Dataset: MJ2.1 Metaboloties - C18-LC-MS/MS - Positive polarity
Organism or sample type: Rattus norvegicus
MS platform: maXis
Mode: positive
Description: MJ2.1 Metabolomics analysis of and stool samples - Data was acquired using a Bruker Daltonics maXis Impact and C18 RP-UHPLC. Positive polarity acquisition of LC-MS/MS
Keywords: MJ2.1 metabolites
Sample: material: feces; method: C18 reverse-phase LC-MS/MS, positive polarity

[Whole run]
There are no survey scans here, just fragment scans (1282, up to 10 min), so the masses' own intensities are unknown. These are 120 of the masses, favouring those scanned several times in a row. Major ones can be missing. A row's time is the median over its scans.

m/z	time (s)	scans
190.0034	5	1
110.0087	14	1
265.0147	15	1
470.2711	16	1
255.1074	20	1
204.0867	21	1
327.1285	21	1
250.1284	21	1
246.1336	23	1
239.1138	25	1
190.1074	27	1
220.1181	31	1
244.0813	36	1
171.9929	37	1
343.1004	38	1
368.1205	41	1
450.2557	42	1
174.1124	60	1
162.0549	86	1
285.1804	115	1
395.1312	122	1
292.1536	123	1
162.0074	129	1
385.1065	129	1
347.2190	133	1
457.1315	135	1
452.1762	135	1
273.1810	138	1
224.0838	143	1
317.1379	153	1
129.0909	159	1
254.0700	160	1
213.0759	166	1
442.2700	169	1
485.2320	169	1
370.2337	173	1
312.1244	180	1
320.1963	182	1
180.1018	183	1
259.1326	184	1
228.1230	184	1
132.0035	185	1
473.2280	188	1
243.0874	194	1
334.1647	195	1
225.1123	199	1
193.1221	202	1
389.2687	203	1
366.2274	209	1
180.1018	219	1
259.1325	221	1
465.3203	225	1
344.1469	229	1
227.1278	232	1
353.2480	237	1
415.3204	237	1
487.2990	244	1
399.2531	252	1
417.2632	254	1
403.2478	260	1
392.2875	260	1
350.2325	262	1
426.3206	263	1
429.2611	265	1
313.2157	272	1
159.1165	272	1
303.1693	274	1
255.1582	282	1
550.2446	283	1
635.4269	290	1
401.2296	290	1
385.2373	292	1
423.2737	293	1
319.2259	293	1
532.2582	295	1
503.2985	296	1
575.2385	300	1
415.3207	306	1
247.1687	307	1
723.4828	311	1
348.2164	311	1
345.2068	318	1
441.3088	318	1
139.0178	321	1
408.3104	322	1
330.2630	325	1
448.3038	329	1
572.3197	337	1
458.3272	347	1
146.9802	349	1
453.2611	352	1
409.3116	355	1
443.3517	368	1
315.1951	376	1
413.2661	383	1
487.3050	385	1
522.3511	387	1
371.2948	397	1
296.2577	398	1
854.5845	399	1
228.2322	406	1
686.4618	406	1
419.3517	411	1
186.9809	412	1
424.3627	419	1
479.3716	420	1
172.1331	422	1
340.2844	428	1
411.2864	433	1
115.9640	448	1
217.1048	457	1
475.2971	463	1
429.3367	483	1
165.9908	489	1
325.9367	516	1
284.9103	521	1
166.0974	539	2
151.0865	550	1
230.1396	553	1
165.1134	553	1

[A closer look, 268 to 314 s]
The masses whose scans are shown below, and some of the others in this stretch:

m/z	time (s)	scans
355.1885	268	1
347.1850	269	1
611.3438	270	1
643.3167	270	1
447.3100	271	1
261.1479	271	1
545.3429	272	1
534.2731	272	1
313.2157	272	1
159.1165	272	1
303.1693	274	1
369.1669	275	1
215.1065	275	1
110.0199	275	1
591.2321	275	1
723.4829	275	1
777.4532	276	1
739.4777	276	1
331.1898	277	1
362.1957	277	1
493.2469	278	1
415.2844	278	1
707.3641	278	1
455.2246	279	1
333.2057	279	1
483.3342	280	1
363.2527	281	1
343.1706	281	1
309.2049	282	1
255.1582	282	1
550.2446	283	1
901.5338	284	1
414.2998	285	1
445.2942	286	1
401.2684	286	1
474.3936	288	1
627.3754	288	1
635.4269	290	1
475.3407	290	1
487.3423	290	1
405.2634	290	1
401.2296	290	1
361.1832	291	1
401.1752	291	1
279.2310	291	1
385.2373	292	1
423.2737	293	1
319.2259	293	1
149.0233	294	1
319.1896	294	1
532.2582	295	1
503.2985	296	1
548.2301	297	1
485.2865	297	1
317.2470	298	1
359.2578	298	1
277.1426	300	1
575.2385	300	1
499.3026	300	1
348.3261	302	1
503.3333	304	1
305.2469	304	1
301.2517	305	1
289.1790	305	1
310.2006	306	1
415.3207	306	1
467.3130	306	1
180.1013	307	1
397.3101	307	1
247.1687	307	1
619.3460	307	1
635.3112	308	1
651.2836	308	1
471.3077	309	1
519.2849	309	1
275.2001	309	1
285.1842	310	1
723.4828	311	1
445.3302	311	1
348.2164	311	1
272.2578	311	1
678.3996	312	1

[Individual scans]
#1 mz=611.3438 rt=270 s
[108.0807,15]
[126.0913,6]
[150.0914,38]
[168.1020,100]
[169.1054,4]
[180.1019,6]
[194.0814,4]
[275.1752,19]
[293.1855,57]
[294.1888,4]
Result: Tentative composition C33H47N4O7+. Confidence 0.85. Likely class: Tetrapyrroles and derivatives.
Peak assignments: 108.0807 = C7H10N+; 126.0913 = C7H12NO+; 150.0914 = C9H12NO+; 168.1020 = C9H14NO2+; 180.1019 = C10H14NO2+; 194.0814 = C10H12NO3+; 275.1752 = C16H23N2O2+; 293.1855 = C16H25N2O3+

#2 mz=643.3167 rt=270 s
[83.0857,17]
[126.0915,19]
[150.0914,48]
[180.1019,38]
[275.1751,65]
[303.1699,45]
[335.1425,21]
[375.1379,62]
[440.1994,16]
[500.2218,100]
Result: Likely formula C33H46N4O7S ([M+H]+, ion C33H47N4O7S+). Confidence 0.76.
Peak assignments: 83.0857 = C6H11+; 126.0915 = C7H12NO+; 150.0914 = C9H12NO+; 180.1019 = C10H14NO2+; 275.1751 = C16H23N2O2+; 303.1699 = C17H23N2O3+; 375.1379 = C19H23N2O4S+; 440.1994 = C24H30N3O3S+; 500.2218 = C26H34N3O5S+ (C7H13NO2 lost)

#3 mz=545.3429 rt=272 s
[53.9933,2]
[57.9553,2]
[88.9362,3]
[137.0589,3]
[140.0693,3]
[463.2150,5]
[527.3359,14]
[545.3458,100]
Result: Tentative composition C30H50NaO7+. This scan alone may not settle the call. Confidence 0.64.
Peak assignments: 137.0589 = C8H9O2+; 527.3359 = C30H48NaO6+ (H2O lost); 545.3458 = precursor

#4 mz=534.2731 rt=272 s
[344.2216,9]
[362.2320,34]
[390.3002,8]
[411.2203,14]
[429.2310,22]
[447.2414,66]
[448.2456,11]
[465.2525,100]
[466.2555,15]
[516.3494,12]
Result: Tentative formulas, best first: C25H44NO9S+, score 0.84. Assuming C25H44NO9S+: peaks explained: 465.2525 C22H41O8S+, 447.2414 C22H39O7S+, 429.2310 C22H37O6S+, 411.2203 C22H35O5S+, 390.3002 C24H40NO3+, 362.2320 C21H32NO4+.

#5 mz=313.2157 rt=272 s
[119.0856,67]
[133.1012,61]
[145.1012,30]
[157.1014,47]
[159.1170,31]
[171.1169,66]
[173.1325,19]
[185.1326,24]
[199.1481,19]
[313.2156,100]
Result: Tentative composition C21H29O2+. Confidence 0.81.
Peak assignments: 119.0856 = C9H11+ (C12H18O2 lost); 133.1012 = C10H13+ (C11H16O2 lost); 145.1012 = C11H13+ (C10H16O2 lost); 157.1014 = C12H13+ (C9H16O2 lost); 159.1170 = C12H15+ (C9H14O2 lost); 171.1169 = C13H15+ (C8H14O2 lost); 173.1325 = C13H17+ (C8H12O2 lost); 185.1326 = C14H17+ (C7H12O2 lost); 199.1481 = C15H19+ (C6H10O2 lost); 313.2156 = precursor

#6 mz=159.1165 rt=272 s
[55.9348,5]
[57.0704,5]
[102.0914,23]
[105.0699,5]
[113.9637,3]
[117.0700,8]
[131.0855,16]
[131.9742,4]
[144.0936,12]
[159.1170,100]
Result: Tentative composition C12H15+. May be an in-source fragment. Confidence 0.74.
Peak assignments: 57.0704 = C4H9+ (C8H6 lost); 105.0699 = C8H9+ (C4H6 lost); 117.0700 = C9H9+ (C3H6 lost); 131.0855 = C10H11+ (C2H4 lost); 144.0936 = C11H12+•; 159.1170 = precursor

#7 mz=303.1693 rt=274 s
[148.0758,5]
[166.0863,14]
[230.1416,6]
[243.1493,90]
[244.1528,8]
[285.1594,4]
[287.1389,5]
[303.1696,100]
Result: Tentatively CCC1=C(C)C(=O)NC1=Cc1[nH]c(C)c(CCC(=O)O)c1C or a related isomer (C17H22N2O3, [M+H]+). Confidence 0.51. Likely class: Tetrapyrroles and derivatives.
Peak assignments: 148.0758 = C9H10NO+ (C8H13NO2 lost); 166.0863 = C9H12NO2+ (C8H11NO lost); 243.1493 = C15H19N2O+ (C2H4O2 lost); 285.1594 = C17H21N2O2+ (H2O lost); 287.1389 = C16H19N2O3+ (CH4 lost); 303.1696 = precursor
Candidates for C17H22N2O3 [M+H]+, with the chance of each: CCC1=C(C)C(=O)NC1=Cc1[nH]c(C)c(CCC(=O)O)c1C: 0.20; CCC1=C(CC)C(=Cc2[nH]cc(CCC(=O)O)c2C)NC1=O: 0.04; CCC1=C(C)C(=O)NC1=Cc1cc(C)c(CCCC(=O)O)[nH]1: 0.03; none of these: 0.73

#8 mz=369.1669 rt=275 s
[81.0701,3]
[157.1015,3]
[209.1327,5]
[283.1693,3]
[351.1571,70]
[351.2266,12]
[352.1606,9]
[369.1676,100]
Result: Likely formula C20H26O5 ([M+Na]+, ion C20H26NaO5+). Confidence 0.93.
Peak assignments: 81.0701 = C6H9+; 157.1015 = C12H13+; 209.1327 = C16H17+ (C4H9NaO5 lost); 283.1693 = C19H23O2+ (CH3NaO3 lost); 351.1571 = C20H24NaO4+ (H2O lost); 369.1676 = precursor

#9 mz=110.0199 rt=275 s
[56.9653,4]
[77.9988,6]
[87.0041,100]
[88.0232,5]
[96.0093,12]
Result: Likely inorganic or metal-containing ion. This scan alone may not settle the call. Confidence 0.90.

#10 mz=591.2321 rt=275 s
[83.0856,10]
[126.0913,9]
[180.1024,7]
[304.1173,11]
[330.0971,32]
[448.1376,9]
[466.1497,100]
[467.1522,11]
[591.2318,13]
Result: Fragments with one fitting formula: 126.0913 C7H12NO+, 83.0856 C6H11+.

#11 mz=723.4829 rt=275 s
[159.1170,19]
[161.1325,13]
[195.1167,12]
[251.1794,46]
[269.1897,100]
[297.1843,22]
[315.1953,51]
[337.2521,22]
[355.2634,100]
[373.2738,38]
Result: Fragments with one fitting formula: 161.1325 C12H17+, 159.1170 C12H15+.

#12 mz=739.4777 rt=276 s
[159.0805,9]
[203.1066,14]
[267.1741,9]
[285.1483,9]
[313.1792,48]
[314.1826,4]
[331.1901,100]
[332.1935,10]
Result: Tentative formulas, best first: C36H71N2O11S+, score 0.28.

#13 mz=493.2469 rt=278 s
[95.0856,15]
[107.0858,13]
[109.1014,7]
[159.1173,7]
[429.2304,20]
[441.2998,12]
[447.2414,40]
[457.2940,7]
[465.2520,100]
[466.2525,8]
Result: Tentative formulas, best first: C32H33N2O3+, score 0.18. Precursor loses CO to 465.2520, CH2O2 to 447.2414, CH2O2 + H2O to 429.2304. Fragments with one fitting formula: 159.1173 C12H15+, 109.1014 C8H13+, 107.0858 C8H11+, 95.0856 C7H11+.

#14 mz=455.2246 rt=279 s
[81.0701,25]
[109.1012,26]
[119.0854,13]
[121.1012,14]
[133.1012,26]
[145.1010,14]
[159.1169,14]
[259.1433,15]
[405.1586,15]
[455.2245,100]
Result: Tentative formulas, best first: C27H35O4S+, score 0.13. Fragments with one fitting formula: 159.1169 C12H15+, 145.1010 C11H13+, 133.1012 C10H13+, 121.1012 C9H13+, 119.0854 C9H11+, 109.1012 C8H13+, 81.0701 C6H9+.

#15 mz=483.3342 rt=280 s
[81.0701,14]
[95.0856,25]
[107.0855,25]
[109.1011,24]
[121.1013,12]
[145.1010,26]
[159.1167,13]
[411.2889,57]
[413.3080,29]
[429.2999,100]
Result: Likely formula C27H46O7 ([M+H]+, ion C27H47O7+). Confidence 0.91. Likely class: Steroids and steroid derivatives.
Peak assignments: 81.0701 = C6H9+; 95.0856 = C7H11+; 107.0855 = C8H11+; 109.1011 = C8H13+; 121.1013 = C9H13+; 145.1010 = C11H13+; 159.1167 = C12H15+; 411.2889 = C27H39O3+; 429.2999 = C27H41O4+ (3 H2O lost)

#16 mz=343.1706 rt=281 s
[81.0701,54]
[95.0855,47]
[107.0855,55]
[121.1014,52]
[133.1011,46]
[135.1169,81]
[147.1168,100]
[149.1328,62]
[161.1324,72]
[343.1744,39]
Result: Tentative composition C21H27O2S+. Confidence 0.53.
Peak assignments: 81.0701 = C6H9+; 95.0855 = C7H11+; 107.0855 = C8H11+; 121.1014 = C9H13+; 133.1011 = C10H13+; 135.1169 = C10H15+; 147.1168 = C11H15+ (C10H12O2S lost); 149.1328 = C11H17+ (C10H10O2S lost); 161.1324 = C12H17+ (C9H10O2S lost); 343.1744 = precursor

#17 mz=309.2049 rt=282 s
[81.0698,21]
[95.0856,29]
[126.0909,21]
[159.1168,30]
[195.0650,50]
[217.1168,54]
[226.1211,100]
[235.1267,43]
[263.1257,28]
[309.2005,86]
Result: Tentative composition C18H29O4+.

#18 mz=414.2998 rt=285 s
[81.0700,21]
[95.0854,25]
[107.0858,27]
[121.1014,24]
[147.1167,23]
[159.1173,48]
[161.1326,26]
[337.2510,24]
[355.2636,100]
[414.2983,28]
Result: The ion is C26H40NO3+. Confidence 0.94. Likely class: Steroids and steroid derivatives.
Peak assignments: 81.0700 = C6H9+; 95.0854 = C7H11+; 107.0858 = C8H11+; 121.1014 = C9H13+; 147.1167 = C11H15+; 159.1173 = C12H15+; 161.1326 = C12H17+; 337.2510 = C24H33O+ (C2H7NO2 lost); 355.2636 = C24H35O2+ (C2H5NO lost); 414.2983 = precursor
Candidates for C26H43NO5 [M+H-2H2O]+, with the chance of each: CC(CCC(=O)O)C1CCC2C3C(O)CC4CC(OC(=O)CN)CCC4(C)C3CCC12C: 0.07; CC(CCC(=O)O)C1CCC2C3C(O)CC4CC(NCC(=O)O)CCC4(C)C3CCC12C (in silico): 0.05; CC(=O)NC1CCC2(C)C(C1)C(O)C(O)C1C3CCC(C(C)CCC(=O)O)C3(C)CCC12 (in silico): 0.03; none of these: 0.85

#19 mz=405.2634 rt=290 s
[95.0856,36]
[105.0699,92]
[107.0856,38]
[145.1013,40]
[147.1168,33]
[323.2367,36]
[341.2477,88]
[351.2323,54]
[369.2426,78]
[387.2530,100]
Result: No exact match. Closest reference: cholic acid, CC(CCC(=O)O)C1CCC2C3C(O)CC4CC(O)CCC4(C)C3CC(O)C12C ([M+H-H2O]+ 391.2843), shifted by +13.9793 (+O -H2). Ion formula C24H37O5+. Treat the relationship as a lead only.
Peak assignments: 95.0856 = C7H11+; 105.0699 = C8H9+; 107.0856 = C8H11+; 145.1013 = C11H13+; 147.1168 = C11H15+; 323.2367 = C23H31O+; 351.2323 = C24H31O2+ (3 H2O lost); 369.2426 = C24H33O3+ (2 H2O lost); 387.2530 = C24H35O4+ (H2O lost)

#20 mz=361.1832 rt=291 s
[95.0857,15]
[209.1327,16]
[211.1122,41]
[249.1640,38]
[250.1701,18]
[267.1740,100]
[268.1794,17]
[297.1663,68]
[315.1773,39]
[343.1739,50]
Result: The ion is best explained as C21H29O3S+.
Peak assignments: 95.0857 = C7H11+; 209.1327 = C16H17+ (C5H12O3S lost); 211.1122 = C15H15O+ (C6H14O2S lost); 249.1640 = C19H21+; 267.1740 = C19H23O+ (C2H6O2S lost); 297.1663 = C20H25S+ (CH2O2 + H2O lost); 315.1773 = C20H27OS+ (CH2O2 lost); 343.1739 = C21H27O2S+ (H2O lost)

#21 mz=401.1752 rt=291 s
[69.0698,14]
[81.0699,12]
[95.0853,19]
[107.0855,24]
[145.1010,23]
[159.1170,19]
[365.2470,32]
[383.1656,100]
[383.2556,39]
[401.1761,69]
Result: Precursor loses H2O to 383.1656. Fragments with one fitting formula: 159.1170 C12H15+, 145.1010 C11H13+, 107.0855 C8H11+, 95.0853 C7H11+, 81.0699 C6H9+, 69.0698 C5H9+.

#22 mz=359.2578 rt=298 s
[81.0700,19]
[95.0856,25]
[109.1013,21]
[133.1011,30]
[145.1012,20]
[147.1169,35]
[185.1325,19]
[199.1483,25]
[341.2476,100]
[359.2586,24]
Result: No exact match. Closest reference: Deoxycholic acid, CC(CCC(=O)O)C1CCC2C3CCC4CC(O)CCC4(C)C3CC(O)C12C ([M+H-H2O]+ 375.2894), shifted by -16.0313 (-CH4). Ion formula C23H35O3+. Treat the relationship as a lead only.
Peak assignments: 81.0700 = C6H9+; 95.0856 = C7H11+; 109.1013 = C8H13+; 133.1011 = C10H13+; 145.1012 = C11H13+; 147.1169 = C11H15+; 185.1325 = C14H17+ (C9H18O3 lost); 199.1483 = C15H19+ (C8H16O3 lost); 341.2476 = C23H33O2+ (H2O lost); 359.2586 = precursor

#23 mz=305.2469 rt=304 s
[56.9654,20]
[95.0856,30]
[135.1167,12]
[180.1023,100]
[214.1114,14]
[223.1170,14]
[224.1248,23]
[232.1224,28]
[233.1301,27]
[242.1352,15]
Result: Tentative composition C20H33O2+. Some main peaks are unassigned, so the spectrum may be mixed.

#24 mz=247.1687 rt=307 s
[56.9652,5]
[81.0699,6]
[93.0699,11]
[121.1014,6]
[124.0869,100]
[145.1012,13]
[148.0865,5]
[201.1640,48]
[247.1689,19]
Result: Tentative composition C16H23O2+.

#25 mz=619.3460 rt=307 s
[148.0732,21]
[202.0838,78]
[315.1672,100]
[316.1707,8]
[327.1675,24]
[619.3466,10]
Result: Likely Stercobilinogen, CCC1C(=O)NC(Cc2[nH]c(Cc3[nH]c(CC4NC(=O)C(C)C4CC)c(C)c3CCC(=O)O)c(CCC(=O)O)c2C)C1C (C33H48N4O6, [M+Na]+). Confidence 0.77.
Peak assignments: 148.0732 = C7H11NNaO+; 202.0838 = C10H13NNaO2+; 619.3466 = precursor
Candidates for C33H48N4O6 [M+Na]+, with the chance of each: Stercobilinogen, CCC1C(=O)NC(Cc2[nH]c(Cc3[nH]c(CC4NC(=O)C(C)C4CC)c(C)c3CCC(=O)O)c(CCC(=O)O)c2C)C1C: 0.77; none of these: 0.23

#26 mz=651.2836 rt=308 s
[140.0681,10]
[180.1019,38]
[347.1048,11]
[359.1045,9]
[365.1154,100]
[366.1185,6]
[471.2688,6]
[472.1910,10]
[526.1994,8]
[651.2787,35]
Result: Tentative formulas, best first: C40H40N2NaO5+, score 0.31.

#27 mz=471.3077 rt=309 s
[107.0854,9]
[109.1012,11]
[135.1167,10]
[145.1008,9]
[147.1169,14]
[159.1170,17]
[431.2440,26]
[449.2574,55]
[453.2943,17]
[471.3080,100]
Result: Likely formula C27H44O5 ([M+Na]+, ion C27H44NaO5+). This scan alone may not settle the call. Confidence 0.87.
Peak assignments: 107.0854 = C8H11+; 109.1012 = C8H13+; 135.1167 = C10H15+; 145.1008 = C11H13+; 147.1169 = C11H15+; 159.1170 = C12H15+; 471.3080 = precursor
Candidates for C27H44O5 [M+Na]+, with the chance of each: 2-Deoxyecdysone, CC(C(O)CCC(C)(C)O)C1CCC2(O)C3=CC(=O)C4CC(O)CCC4(C)C3CCC12C: 0.13; none of these: 0.87

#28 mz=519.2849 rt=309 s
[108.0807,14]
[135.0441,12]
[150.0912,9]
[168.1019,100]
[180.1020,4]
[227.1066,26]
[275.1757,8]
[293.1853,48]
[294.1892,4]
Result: Tentative formulas, best first: C31H39N2O5+, score 0.43. Fragments with one fitting formula: 108.0807 C7H10N+.

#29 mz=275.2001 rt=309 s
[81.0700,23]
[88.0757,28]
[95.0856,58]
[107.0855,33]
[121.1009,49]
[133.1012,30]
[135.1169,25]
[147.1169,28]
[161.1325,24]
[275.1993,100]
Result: Fragments with one fitting formula: 161.1325 C12H17+, 147.1169 C11H15+, 135.1169 C10H15+, 133.1012 C10H13+, 121.1009 C9H13+, 107.0855 C8H11+, 95.0856 C7H11+, 81.0700 C6H9+.

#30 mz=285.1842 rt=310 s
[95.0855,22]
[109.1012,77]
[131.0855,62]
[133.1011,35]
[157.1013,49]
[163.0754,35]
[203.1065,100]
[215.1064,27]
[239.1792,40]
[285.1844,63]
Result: The ion is C19H25O2+. Confidence 1.00.
Peak assignments: 95.0855 = C7H11+ (C12H14O2 lost); 109.1012 = C8H13+ (C11H12O2 lost); 131.0855 = C10H11+ (C9H14O2 lost); 133.1011 = C10H13+ (C9H12O2 lost); 157.1013 = C12H13+ (C7H12O2 lost); 163.0754 = C10H11O2+ (C9H14 lost); 203.1065 = C13H15O2+ (C6H10 lost); 215.1064 = C14H15O2+ (C5H10 lost); 239.1792 = C18H23+ (CH2O2 lost); 285.1844 = precursor

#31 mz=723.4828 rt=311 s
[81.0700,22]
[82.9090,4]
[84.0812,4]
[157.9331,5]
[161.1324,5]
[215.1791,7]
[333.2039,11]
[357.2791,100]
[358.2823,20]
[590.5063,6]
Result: Fragments with one fitting formula: 161.1324 C12H17+, 81.0700 C6H9+.

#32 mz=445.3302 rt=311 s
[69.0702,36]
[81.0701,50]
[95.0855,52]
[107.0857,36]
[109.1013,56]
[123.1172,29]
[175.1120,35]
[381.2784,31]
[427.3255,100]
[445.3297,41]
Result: The ion is C28H45O4+. Confidence 1.00. Likely class: Steroids and steroid derivatives.
Peak assignments: 69.0702 = C5H9+; 81.0701 = C6H9+; 95.0855 = C7H11+; 107.0857 = C8H11+; 109.1013 = C8H13+; 123.1172 = C9H15+; 175.1120 = C12H15O+; 381.2784 = C26H37O2+; 445.3297 = precursor

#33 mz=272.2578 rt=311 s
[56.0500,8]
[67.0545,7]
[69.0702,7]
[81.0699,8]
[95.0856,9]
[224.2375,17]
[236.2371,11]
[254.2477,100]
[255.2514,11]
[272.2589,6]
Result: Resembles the [M+H]+ spectrum of SPB 17:1;O2 (m/z 286.2741); the precursor differs by -CH2. Likely C16H33NO2, observed as [M+H]+. Suggests one CH2 fewer (demethylated form or lower homolog). The scaffold is a hypothesis.
Peak assignments: 56.0500 = C3H6N+; 67.0545 = C5H7+; 69.0702 = C5H9+; 81.0699 = C6H9+; 95.0856 = C7H11+; 224.2375 = C15H30N+ (CH4O2 lost); 236.2371 = C16H30N+ (2 H2O lost); 254.2477 = C16H32NO+ (H2O lost); 272.2589 = precursor

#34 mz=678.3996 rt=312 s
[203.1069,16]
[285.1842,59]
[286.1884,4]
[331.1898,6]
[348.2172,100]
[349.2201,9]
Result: Likely formula C20H26O4 ([2M+NH4]+, ion C40H56NO8+). Another ion of the same compound would help confirm this. Confidence 0.92.
Peak assignments: 203.1069 = C13H15O2+; 285.1842 = C19H25O2+; 331.1898 = C20H27O4+; 348.2172 = C20H30NO4+

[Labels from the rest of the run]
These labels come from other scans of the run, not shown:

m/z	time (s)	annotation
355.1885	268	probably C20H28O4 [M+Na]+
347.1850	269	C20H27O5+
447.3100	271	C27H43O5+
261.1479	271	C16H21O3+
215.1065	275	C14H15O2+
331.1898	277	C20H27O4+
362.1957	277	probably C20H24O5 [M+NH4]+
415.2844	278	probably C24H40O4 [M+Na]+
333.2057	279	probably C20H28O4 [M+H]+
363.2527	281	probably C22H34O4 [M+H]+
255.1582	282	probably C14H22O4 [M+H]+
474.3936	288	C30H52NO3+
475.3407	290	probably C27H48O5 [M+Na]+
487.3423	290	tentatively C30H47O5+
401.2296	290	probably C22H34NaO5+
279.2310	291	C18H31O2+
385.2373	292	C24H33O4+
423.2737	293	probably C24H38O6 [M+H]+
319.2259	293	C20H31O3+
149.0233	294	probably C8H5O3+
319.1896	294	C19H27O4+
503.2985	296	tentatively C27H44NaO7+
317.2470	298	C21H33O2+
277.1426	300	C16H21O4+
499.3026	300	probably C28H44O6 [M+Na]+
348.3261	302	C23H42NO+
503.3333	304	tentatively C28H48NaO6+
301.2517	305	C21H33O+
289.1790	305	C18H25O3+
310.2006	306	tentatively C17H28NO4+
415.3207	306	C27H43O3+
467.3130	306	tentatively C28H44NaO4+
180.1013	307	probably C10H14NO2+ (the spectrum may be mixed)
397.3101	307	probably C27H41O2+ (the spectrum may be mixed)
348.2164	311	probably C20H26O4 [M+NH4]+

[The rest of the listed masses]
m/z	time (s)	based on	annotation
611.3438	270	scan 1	tentatively C33H47N4O7+
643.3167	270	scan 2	probably C33H46N4O7S [M+H]+
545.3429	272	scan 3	tentatively C30H50NaO7+
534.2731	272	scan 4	unlabelled
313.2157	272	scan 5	tentatively C21H29O2+
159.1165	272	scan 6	tentatively C12H15+
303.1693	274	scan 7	tentatively CCC1=C(C)C(=O)NC1=Cc1[nH]c(C)c(CCC(=O)O)c1C or an isomer, C17H22N2O3 [M+H]+
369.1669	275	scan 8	probably C20H26O5 [M+Na]+
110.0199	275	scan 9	probably an inorganic or metal-containing ion
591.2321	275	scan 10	unlabelled
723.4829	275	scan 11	unlabelled
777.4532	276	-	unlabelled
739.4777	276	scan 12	unlabelled
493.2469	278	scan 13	unlabelled
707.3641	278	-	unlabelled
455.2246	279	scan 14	unlabelled
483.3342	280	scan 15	probably C27H46O7 [M+H]+
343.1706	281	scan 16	tentatively C21H27O2S+
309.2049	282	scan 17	tentatively C18H29O4+
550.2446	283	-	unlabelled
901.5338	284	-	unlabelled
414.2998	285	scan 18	C26H40NO3+
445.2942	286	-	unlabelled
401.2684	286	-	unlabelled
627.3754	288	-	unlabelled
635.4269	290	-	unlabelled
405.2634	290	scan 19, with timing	probably [M+H-H2O]+ of the molecule that gives 423.2737 (C24H38O6)
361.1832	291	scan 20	C21H29O3S+
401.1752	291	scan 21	unlabelled
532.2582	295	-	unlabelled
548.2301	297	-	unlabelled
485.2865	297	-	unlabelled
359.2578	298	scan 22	C23H35O3+
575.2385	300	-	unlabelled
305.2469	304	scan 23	tentatively C20H33O2+ (the spectrum may be mixed)
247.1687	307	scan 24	tentatively C16H23O2+
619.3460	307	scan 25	likely Stercobilinogen, C33H48N4O6 [M+Na]+
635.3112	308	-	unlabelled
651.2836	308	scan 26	unlabelled
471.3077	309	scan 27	probably C27H44O5 [M+Na]+
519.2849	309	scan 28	unlabelled
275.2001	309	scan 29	unlabelled
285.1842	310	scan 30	C19H25O2+
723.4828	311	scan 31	unlabelled
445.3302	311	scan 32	C28H45O4+
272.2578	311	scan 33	probably C16H33NO2 [M+H]+
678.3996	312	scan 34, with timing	probably [2M+NH4]+ of the molecule that gives 348.2164 (C20H26O4)

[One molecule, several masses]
- At 293 s, 2 masses probably come from one molecule, C24H38O6: 423.2737 [M+H]+ and 405.2634 [M+H-H2O]+.
- At 311 s, 2 masses probably come from one molecule, C20H26O4: 348.2164 [M+NH4]+ and 678.3996 [2M+NH4]+.